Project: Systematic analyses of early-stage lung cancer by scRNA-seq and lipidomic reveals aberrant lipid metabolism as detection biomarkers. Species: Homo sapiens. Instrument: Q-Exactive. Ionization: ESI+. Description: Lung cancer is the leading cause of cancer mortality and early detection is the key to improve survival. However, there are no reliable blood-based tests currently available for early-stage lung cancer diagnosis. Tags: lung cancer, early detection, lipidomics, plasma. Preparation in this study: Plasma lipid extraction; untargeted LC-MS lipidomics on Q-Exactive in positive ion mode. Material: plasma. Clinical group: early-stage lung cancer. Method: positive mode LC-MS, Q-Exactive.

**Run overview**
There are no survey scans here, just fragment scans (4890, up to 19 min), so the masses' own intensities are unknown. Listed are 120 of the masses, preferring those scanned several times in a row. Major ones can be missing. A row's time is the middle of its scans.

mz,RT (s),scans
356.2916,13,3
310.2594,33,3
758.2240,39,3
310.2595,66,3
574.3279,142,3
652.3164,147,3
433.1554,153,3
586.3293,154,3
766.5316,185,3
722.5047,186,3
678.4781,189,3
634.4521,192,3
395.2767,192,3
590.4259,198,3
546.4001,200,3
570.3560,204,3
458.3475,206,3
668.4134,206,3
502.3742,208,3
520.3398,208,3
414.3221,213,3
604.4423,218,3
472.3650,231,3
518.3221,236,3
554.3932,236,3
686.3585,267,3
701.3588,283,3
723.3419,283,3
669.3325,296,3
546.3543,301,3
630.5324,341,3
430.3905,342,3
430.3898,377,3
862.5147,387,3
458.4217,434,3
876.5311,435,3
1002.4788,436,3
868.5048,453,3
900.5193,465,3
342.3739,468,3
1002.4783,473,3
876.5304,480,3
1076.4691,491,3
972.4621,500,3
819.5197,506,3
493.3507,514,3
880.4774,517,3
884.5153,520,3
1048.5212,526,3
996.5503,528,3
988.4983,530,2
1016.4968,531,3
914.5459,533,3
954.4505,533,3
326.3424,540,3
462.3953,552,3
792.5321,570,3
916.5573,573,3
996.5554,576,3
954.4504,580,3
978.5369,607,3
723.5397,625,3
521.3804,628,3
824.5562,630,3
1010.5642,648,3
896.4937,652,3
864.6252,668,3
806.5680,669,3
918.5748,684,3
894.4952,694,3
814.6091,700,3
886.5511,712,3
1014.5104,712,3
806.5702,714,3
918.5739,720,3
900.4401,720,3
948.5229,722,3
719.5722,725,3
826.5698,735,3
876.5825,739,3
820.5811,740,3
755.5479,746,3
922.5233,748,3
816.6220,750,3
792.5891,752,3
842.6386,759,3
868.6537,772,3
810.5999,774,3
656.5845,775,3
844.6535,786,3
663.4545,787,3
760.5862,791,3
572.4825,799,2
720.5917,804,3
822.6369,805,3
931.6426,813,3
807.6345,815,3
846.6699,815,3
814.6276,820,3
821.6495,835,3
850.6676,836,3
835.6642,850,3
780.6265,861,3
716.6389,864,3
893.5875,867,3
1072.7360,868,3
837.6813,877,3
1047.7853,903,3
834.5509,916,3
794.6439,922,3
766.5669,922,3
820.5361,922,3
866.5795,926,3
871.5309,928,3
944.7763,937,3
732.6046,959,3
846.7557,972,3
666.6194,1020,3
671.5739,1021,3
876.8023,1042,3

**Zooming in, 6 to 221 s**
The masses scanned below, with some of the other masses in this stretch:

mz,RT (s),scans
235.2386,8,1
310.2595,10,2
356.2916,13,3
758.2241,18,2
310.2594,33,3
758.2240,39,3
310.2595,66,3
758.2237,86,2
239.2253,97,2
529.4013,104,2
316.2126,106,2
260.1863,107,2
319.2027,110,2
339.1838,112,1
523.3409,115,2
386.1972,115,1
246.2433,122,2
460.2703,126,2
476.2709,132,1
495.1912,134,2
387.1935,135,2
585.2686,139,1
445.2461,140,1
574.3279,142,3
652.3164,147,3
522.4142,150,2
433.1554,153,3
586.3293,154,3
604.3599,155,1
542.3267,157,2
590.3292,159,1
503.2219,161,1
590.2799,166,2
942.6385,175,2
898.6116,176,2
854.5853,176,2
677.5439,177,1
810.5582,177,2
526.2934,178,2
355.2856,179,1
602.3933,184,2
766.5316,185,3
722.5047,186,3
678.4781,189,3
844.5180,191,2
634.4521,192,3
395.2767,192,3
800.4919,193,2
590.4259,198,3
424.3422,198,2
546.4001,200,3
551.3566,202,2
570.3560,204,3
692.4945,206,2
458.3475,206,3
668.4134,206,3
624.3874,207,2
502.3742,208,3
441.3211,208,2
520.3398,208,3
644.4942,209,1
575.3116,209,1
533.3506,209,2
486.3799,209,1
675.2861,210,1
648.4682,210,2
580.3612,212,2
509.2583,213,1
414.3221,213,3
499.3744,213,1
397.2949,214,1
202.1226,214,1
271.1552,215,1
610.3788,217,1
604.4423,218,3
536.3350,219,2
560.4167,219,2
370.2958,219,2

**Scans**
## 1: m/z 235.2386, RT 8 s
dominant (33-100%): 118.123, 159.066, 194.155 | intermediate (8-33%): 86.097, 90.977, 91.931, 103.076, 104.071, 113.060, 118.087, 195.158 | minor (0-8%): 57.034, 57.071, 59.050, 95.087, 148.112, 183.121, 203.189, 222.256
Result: Possibly a dimer of the ion at 118.123. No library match. No confident formula. Fragments with one fitting formula: 118.123 C6H16NO+.

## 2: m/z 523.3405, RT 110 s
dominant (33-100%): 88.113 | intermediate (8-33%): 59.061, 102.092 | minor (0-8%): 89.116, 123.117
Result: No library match. Tentative formulas, best first: C28H47N2O7+ 0.12. Fragments with one fitting formula: 88.113 C5H14N+, 59.061 C2H7N2+.

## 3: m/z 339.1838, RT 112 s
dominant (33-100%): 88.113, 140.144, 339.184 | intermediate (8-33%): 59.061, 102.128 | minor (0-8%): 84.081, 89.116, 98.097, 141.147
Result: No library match. Tentative formulas, best first: C18H28ClN2O2+ 0.11. Fragments with one fitting formula: 140.144 C9H18N+, 102.128 C6H16N+, 88.113 C5H14N+, 59.061 C2H7N2+.

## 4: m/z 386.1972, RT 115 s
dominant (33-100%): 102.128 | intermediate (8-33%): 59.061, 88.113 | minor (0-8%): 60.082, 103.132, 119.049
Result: Best ion formula, uncertain: C22H28NO5+. This ion alone may not settle the call. Confidence 0.72.
Fragment ions:
- m/z 60.082 C3H10N+
- m/z 88.113 C5H14N+
- m/z 102.128 C6H16N+
- m/z 119.049 C8H7O+

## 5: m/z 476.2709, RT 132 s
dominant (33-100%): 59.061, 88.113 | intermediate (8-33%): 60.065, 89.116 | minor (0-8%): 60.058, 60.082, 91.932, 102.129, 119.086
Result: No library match. No confident formula. Fragments with one fitting formula: 119.086 C9H11+, 88.113 C5H14N+, 59.061 C2H7N2+.

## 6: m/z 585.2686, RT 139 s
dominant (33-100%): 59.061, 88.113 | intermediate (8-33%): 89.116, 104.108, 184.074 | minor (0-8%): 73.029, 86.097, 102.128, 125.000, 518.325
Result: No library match. No confident formula. Fragments with one fitting formula: 104.108 C5H14NO+, 88.113 C5H14N+, 59.061 C2H7N2+.

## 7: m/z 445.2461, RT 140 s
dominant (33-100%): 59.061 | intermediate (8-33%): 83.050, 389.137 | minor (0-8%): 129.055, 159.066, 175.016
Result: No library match. Tentative formulas, best first: C23H33N4O5+ 0.09. Fragments with one fitting formula: 59.061 C2H7N2+.

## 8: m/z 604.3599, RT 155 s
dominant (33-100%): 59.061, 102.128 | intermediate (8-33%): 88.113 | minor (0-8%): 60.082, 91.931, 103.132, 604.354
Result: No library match. No confident formula. Fragments with one fitting formula: 102.128 C6H16N+, 88.113 C5H14N+, 59.061 C2H7N2+.

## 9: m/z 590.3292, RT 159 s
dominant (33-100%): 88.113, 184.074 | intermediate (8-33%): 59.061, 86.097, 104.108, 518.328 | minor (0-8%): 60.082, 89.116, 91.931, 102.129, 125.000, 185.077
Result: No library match. No confident formula. Fragments with one fitting formula: 104.108 C5H14NO+, 88.113 C5H14N+, 86.097 C5H12N+, 59.061 C2H7N2+.

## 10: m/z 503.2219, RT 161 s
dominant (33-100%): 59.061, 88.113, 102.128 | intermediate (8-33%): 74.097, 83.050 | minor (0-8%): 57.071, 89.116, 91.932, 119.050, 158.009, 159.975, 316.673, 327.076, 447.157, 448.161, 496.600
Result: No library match. No confident formula. Fragments with one fitting formula: 102.128 C6H16N+, 88.113 C5H14N+, 74.097 C4H12N+, 59.061 C2H7N2+, 57.071 C4H9+.

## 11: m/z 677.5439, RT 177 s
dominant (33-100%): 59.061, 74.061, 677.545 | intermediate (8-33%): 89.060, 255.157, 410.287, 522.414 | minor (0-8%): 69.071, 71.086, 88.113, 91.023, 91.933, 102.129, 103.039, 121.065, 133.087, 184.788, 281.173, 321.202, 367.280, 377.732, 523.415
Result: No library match. No confident formula. Fragments with one fitting formula: 103.039 C4H7O3+, 102.129 C6H16N+, 89.060 C4H9O2+, 88.113 C5H14N+, 74.061 C3H8NO+, 71.086 C5H11+, 69.071 C5H9+, 59.061 C2H7N2+.

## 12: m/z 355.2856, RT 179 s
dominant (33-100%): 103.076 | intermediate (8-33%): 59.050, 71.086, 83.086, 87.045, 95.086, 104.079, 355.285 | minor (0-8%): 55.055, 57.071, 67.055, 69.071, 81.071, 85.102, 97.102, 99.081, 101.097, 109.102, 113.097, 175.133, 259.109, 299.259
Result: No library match. Tentative formulas, best first: C21H39O4+ 0.76. Top candidate: [M+H]+ of C21H38O4. Under C21H39O4+: assigned ions: 299.259 C18H35O3+, 175.133 C9H19O3+, 113.097 C7H13O+, 109.102 C8H13+, 103.076 C5H11O2+, 99.081 C6H11O+, 97.102 C7H13+, 95.086 C7H11+, 87.045 C4H7O2+, 85.102 C6H13+, 83.086 C6H11+, 81.071 C6H9+, 71.086 C5H11+, 69.071 C5H9+, 59.050 C3H7O+, 57.071 C4H9+.

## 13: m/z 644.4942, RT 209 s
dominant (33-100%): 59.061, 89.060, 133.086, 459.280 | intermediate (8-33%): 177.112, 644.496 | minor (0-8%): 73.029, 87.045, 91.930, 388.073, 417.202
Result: Ion C32H70NO11+, likely [M+NH4]+ of C32H66O11; structure open. Confidence 0.87. Likely class: Organooxygen compounds.
Ranked candidates for C32H66O11 [M+NH4]+:
- CCCCCCCCCCCCOCCOCCOCCOCCOCCOCCOCCOCCOCCOCCO, p=37%
- CC(C)CC(C)CC(CC(C)C)OCCOCCOCCOCCOCCOCCOCCOCCOCCOCCO, p=6%
- CCCCCCCCCCC(C)OCCOCCOCCOCCOCCOCCOCCOCCOCCOCCO (in silico), p=4%
- something else, p=53%
Fragment ions:
- m/z 73.029 C3H5O2+
- m/z 87.045 C4H7O2+
- m/z 89.060 C4H9O2+
- m/z 133.086 C6H13O3+
- m/z 177.112 C8H17O4+
- m/z 459.280 C20H43O11+
- m/z 644.496 precursor

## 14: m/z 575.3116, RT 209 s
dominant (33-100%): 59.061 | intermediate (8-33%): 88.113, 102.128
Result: Best ion formula, uncertain: C30H49NaO7P+. This ion alone may not settle the call. Much of the strong signal is not assigned to this ion.

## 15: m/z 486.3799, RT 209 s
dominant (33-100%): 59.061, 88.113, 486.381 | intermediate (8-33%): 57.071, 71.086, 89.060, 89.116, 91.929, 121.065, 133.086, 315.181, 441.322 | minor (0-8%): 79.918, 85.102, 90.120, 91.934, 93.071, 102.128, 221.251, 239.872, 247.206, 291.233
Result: Best ion formula, uncertain: C27H52NO6+. Confidence 0.58.
Fragment ions:
- m/z 57.071 C4H9+
- m/z 71.086 C5H11+
- m/z 85.102 C6H13+
- m/z 121.065 C8H9O+
- m/z 315.181 C16H27O6+
- m/z 441.322 C25H45O6+ loss of C2H7N
- m/z 486.381 precursor

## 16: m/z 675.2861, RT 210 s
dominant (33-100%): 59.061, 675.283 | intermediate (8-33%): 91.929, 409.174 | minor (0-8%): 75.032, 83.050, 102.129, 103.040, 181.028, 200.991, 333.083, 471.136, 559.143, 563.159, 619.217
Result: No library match. No confident formula. Fragments with one fitting formula: 103.040 C4H7O3+, 59.061 C2H7N2+.

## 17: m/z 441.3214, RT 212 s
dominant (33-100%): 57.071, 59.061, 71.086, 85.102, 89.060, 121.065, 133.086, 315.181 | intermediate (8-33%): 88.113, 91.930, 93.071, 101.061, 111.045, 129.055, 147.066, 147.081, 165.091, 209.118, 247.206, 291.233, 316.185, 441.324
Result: [M+H]+ of C25H44O6; a weak lead is CCCCCCC(C)(C)c1ccc(OCCOCCOCCOCCOCCO)cc1 or something close to it. Confidence 0.51.
Ranked candidates for C25H44O6 [M+H]+:
- CCCCCCC(C)(C)c1ccc(OCCOCCOCCOCCOCCO)cc1, p=19%
- CCCCCCCCCc1ccc(OCCOCCOCCOCCOCCO)cc1, p=13%
- something else, p=68%
Fragment ions:
- m/z 57.071 C4H9+
- m/z 71.086 C5H11+
- m/z 85.102 C6H13+
- m/z 93.071 C7H9+
- m/z 101.061 C5H9O2+
- m/z 111.045 C6H7O2+
- m/z 121.065 C8H9O+
- m/z 129.055 C6H9O3+
- m/z 147.066 C6H11O4+
- m/z 147.081 C10H11O+
- m/z 165.091 C10H13O2+
- m/z 209.118 C12H17O3+
- m/z 247.206 C17H27O+
- m/z 291.233 C19H31O2+
- m/z 315.181 C16H27O6+
- m/z 441.324 precursor

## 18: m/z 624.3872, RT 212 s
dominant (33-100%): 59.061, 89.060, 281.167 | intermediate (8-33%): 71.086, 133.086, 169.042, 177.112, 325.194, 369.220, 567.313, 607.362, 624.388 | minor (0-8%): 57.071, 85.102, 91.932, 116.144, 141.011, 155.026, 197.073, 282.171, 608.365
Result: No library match. No confident formula. Neutral losses: NH3 to 607.362. Fragments with one fitting formula: 116.144 C7H18N+, 89.060 C4H9O2+, 85.102 C6H13+, 71.086 C5H11+, 59.061 C2H7N2+, 57.071 C4H9+.

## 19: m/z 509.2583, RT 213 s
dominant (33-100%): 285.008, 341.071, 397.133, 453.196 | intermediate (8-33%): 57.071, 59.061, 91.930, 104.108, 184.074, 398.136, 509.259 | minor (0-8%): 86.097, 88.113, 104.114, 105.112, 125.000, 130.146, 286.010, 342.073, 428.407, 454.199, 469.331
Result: Best ion formula, uncertain: C30H37O7+. May be an in-source fragment.

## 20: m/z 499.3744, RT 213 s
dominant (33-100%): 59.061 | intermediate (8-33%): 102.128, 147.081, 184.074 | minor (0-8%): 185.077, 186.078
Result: Best ion formula, uncertain: C27H51N2O6+. This ion alone may not settle the call. Confidence 0.53.
Fragment ions:
- m/z 59.061 C2H7N2+
- m/z 102.128 C6H16N+
- m/z 147.081 C10H11O+

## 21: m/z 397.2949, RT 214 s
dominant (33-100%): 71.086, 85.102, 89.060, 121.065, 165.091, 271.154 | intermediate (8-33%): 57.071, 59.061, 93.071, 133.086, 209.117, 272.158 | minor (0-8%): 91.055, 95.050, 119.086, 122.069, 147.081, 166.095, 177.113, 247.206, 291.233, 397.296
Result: Ion C23H41O5+, likely [M+H]+ of C23H40O5; structure open. Confidence 0.99.
Ranked candidates for C23H40O5 [M+H]+:
- CCCCCCC(C)(C)c1ccc(OCCOCCOCCOCCO)cc1, p=8%
- nonoxynol 4, CCCCCCCCCc1ccc(OCCOCCOCCOCCO)cc1, p=7%
- something else, p=85%
Fragment ions:
- m/z 57.071 C4H9+
- m/z 71.086 C5H11+
- m/z 85.102 C6H13+
- m/z 91.055 C7H7+
- m/z 93.071 C7H9+
- m/z 121.065 C8H9O+
- m/z 147.081 C10H11O+
- m/z 165.091 C10H13O2+
- m/z 209.117 C12H17O3+
- m/z 247.206 C17H27O+
- m/z 271.154 C14H23O5+
- m/z 291.233 C19H31O2+
- m/z 397.296 precursor

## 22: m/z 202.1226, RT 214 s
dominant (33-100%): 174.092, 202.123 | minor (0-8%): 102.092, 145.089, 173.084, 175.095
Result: [M+H]+ of C13H15NO; best candidate, uncertain: 6-ethoxy-2,4-dimethylquinoline, CCOc1ccc2nc(C)cc(C)c2c1. Confidence 0.66.
Ranked candidates for C13H15NO [M+H]+:
- 6-ethoxy-2,4-dimethylquinoline, CCOc1ccc2nc(C)cc(C)c2c1, p=66%
- something else, p=34%
Fragment ions:
- m/z 174.092 C11H12NO+ loss of C2H4
- m/z 202.123 precursor

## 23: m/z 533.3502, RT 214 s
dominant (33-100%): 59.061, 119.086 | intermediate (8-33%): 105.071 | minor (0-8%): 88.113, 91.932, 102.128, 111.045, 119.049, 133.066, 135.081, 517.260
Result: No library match. No confident formula. Fragments with one fitting formula: 119.086 C9H11+, 105.071 C8H9+, 59.061 C2H7N2+.

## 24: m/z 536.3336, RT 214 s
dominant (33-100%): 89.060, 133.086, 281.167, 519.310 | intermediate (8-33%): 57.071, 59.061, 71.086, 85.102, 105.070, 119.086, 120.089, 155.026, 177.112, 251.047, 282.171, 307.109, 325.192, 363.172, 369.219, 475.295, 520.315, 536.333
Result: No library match. Tentative formulas, best first: C28H46N3O7+ 0.62. Under C28H46N3O7+: assigned ions: 519.310 C28H43N2O7+, 281.167 C18H21N2O+, 119.086 C9H11+, 105.070 C8H9+, 85.102 C6H13+, 71.086 C5H11+, 59.061 C2H7N2+, 57.071 C4H9+. Neutral losses: NH3 to 519.310.

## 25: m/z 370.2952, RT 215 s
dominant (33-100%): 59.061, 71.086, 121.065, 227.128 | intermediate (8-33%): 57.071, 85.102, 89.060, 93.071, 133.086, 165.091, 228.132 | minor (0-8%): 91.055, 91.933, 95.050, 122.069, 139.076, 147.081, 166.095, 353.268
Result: Ion C21H40NO4+, likely [M+NH4]+ of C21H36O4; structure open. Confidence 0.98.
Ranked candidates for C21H36O4 [M+NH4]+:
- CCCCCCC(C)(C)c1ccc(OCCOCCOCCO)cc1, p=23%
- CCCCCC(C)(CC)c1ccc(OCCOCCOCCO)cc1, p=4%
- something else, p=73%
Fragment ions:
- m/z 57.071 C4H9+
- m/z 71.086 C5H11+
- m/z 85.102 C6H13+
- m/z 93.071 C7H9+
- m/z 121.065 C8H9O+
- m/z 139.076 C8H11O2+
- m/z 165.091 C10H13O2+
- m/z 227.128 C12H19O4+

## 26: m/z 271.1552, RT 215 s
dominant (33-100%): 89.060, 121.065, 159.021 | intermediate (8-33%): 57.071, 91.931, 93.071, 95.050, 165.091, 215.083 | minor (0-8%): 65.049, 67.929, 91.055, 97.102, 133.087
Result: [M+H]+ of C14H22O5; best candidate, uncertain: 2-[2-[2-(2-phenoxyethoxy)ethoxy]ethoxy]ethanol, OCCOCCOCCOCCOc1ccccc1. Confidence 0.70.
Ranked candidates for C14H22O5 [M+H]+:
- 2-[2-[2-(2-phenoxyethoxy)ethoxy]ethoxy]ethanol, OCCOCCOCCOCCOc1ccccc1, p=70%
- something else, p=30%
Fragment ions:
- m/z 57.071 C4H9+
- m/z 89.060 C4H9O2+
- m/z 91.055 C7H7+
- m/z 93.071 C7H9+
- m/z 95.050 C6H7O+
- m/z 121.065 C8H9O+
- m/z 133.087 C6H13O3+
- m/z 165.091 C10H13O2+

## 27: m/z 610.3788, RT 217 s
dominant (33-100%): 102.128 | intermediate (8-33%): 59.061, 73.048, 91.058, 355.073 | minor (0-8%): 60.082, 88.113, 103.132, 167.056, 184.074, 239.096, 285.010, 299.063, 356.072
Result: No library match. No confident formula. Fragments with one fitting formula: 102.128 C6H16N+, 59.061 C2H7N2+.

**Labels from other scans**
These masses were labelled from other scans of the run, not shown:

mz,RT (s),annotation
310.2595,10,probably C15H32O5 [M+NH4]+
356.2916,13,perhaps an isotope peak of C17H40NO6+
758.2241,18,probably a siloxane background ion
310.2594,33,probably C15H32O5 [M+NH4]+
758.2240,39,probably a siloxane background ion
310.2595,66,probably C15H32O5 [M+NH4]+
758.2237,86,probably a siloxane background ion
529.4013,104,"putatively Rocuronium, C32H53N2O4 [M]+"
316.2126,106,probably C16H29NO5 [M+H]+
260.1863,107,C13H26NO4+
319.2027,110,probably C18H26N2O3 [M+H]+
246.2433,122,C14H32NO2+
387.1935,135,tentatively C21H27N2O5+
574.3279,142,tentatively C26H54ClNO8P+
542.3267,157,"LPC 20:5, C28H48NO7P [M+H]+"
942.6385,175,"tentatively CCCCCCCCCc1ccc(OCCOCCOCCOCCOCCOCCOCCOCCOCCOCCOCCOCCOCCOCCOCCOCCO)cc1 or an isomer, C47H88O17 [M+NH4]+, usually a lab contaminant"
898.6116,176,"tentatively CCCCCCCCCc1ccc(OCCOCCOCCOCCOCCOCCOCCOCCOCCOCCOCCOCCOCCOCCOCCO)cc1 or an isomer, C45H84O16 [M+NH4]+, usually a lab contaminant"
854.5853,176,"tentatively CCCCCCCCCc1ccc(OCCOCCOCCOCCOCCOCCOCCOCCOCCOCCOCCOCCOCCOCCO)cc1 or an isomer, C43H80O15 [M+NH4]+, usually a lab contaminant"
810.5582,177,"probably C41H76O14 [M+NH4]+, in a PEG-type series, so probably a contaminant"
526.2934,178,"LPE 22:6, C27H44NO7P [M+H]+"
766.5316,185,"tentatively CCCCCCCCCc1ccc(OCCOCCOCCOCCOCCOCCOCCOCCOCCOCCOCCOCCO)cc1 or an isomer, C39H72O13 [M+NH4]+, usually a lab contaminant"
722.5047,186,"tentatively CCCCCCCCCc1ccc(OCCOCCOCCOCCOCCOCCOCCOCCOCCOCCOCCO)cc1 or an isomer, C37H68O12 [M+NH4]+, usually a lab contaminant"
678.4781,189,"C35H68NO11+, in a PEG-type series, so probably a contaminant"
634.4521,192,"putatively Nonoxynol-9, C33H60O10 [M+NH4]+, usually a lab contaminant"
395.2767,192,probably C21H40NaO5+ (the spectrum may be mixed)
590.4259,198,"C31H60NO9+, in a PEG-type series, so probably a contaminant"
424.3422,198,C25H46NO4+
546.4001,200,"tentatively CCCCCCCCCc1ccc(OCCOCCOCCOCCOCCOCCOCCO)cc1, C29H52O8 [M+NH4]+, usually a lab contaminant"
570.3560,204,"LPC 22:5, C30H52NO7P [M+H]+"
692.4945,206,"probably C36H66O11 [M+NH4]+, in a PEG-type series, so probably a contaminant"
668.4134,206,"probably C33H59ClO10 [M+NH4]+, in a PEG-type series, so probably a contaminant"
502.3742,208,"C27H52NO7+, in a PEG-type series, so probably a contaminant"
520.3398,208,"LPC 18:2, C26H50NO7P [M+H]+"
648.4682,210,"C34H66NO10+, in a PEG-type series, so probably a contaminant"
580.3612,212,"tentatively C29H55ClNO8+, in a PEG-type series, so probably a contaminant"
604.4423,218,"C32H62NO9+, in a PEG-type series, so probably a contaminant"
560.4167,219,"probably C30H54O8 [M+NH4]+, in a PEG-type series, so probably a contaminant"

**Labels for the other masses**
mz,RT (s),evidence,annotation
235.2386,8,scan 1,unknown
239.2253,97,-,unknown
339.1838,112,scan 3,unknown
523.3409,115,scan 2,unknown
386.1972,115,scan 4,tentatively C22H28NO5+
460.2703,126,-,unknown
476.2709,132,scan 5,unknown
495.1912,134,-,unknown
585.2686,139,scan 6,unknown
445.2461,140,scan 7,unknown
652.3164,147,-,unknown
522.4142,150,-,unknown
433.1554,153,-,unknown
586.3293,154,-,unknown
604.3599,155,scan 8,unknown
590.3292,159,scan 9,unknown
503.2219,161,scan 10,unknown
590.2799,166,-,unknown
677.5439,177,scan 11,unknown
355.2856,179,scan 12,unknown
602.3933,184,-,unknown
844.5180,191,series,"likely a PEG-type polymer or detergent, one of a series with steps of C2H4O"
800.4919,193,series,"likely a PEG-type polymer or detergent, one of a series with steps of C2H4O"
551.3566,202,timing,"probably [M+Na]+ of the molecule that gives 546.4001 (tentatively CCCCCCCCCc1ccc(OCCOCCOCCOCCOCCOCCOCCO)cc1), usually a lab contaminant"
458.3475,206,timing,"probably [M+NH4]+ of the molecule that gives 441.3211 (tentatively CCCCCCC(C)(C)c1ccc(OCCOCCOCCOCCOCCO)cc1 or an isomer), usually a lab contaminant"
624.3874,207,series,"likely a PEG-type polymer or detergent, one of a series with steps of C2H4O"
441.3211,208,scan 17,"tentatively CCCCCCC(C)(C)c1ccc(OCCOCCOCCOCCOCCO)cc1 or an isomer, C25H44O6 [M+H]+, usually a lab contaminant"
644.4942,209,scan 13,probably C32H66O11 [M+NH4]+
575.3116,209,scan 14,tentatively C30H49NaO7P+ (the spectrum may be mixed)
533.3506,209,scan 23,unknown
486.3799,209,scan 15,tentatively C27H52NO6+
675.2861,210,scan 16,unknown
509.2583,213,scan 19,tentatively C30H37O7+
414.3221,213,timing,"probably [M+NH4]+ of the molecule that gives 397.2949 (C23H40O5), in a PEG-type series, so probably a contaminant"
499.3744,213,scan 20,tentatively C27H51N2O6+
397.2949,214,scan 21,"probably C23H40O5 [M+H]+, in a PEG-type series, so probably a contaminant"
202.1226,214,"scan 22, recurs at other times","tentatively 6-ethoxy-2,4-dimethylquinoline, C13H15NO [M+H]+ (perhaps background, or a peak's tail)"
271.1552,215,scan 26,"tentatively 2-[2-[2-(2-phenoxyethoxy)ethoxy]ethoxy]ethanol, C14H22O5 [M+H]+, usually a lab contaminant"
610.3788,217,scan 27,unknown
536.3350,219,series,"likely a PEG-type polymer or detergent, one of a series with steps of C2H4O"
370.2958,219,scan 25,"probably C21H36O4 [M+NH4]+, in a PEG-type series, so probably a contaminant"

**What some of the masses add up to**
- At 200 s, 2 masses probably come from one molecule, tentatively CCCCCCCCCc1ccc(OCCOCCOCCOCCOCCOCCOCCO)cc1 (C29H52O8), usually a lab contaminant: 546.4001 [M+NH4]+ and 551.3566 [M+Na]+.
- At 208 s, 2 masses probably come from one molecule, tentatively CCCCCCC(C)(C)c1ccc(OCCOCCOCCOCCOCCO)cc1 or an isomer (C25H44O6), usually a lab contaminant: 441.3211 [M+H]+ and 458.3475 [M+NH4]+.
- At 214 s, 2 masses probably come from one molecule, C23H40O5, in a PEG-type series, so probably a contaminant: 397.2949 [M+H]+ and 414.3221 [M+NH4]+.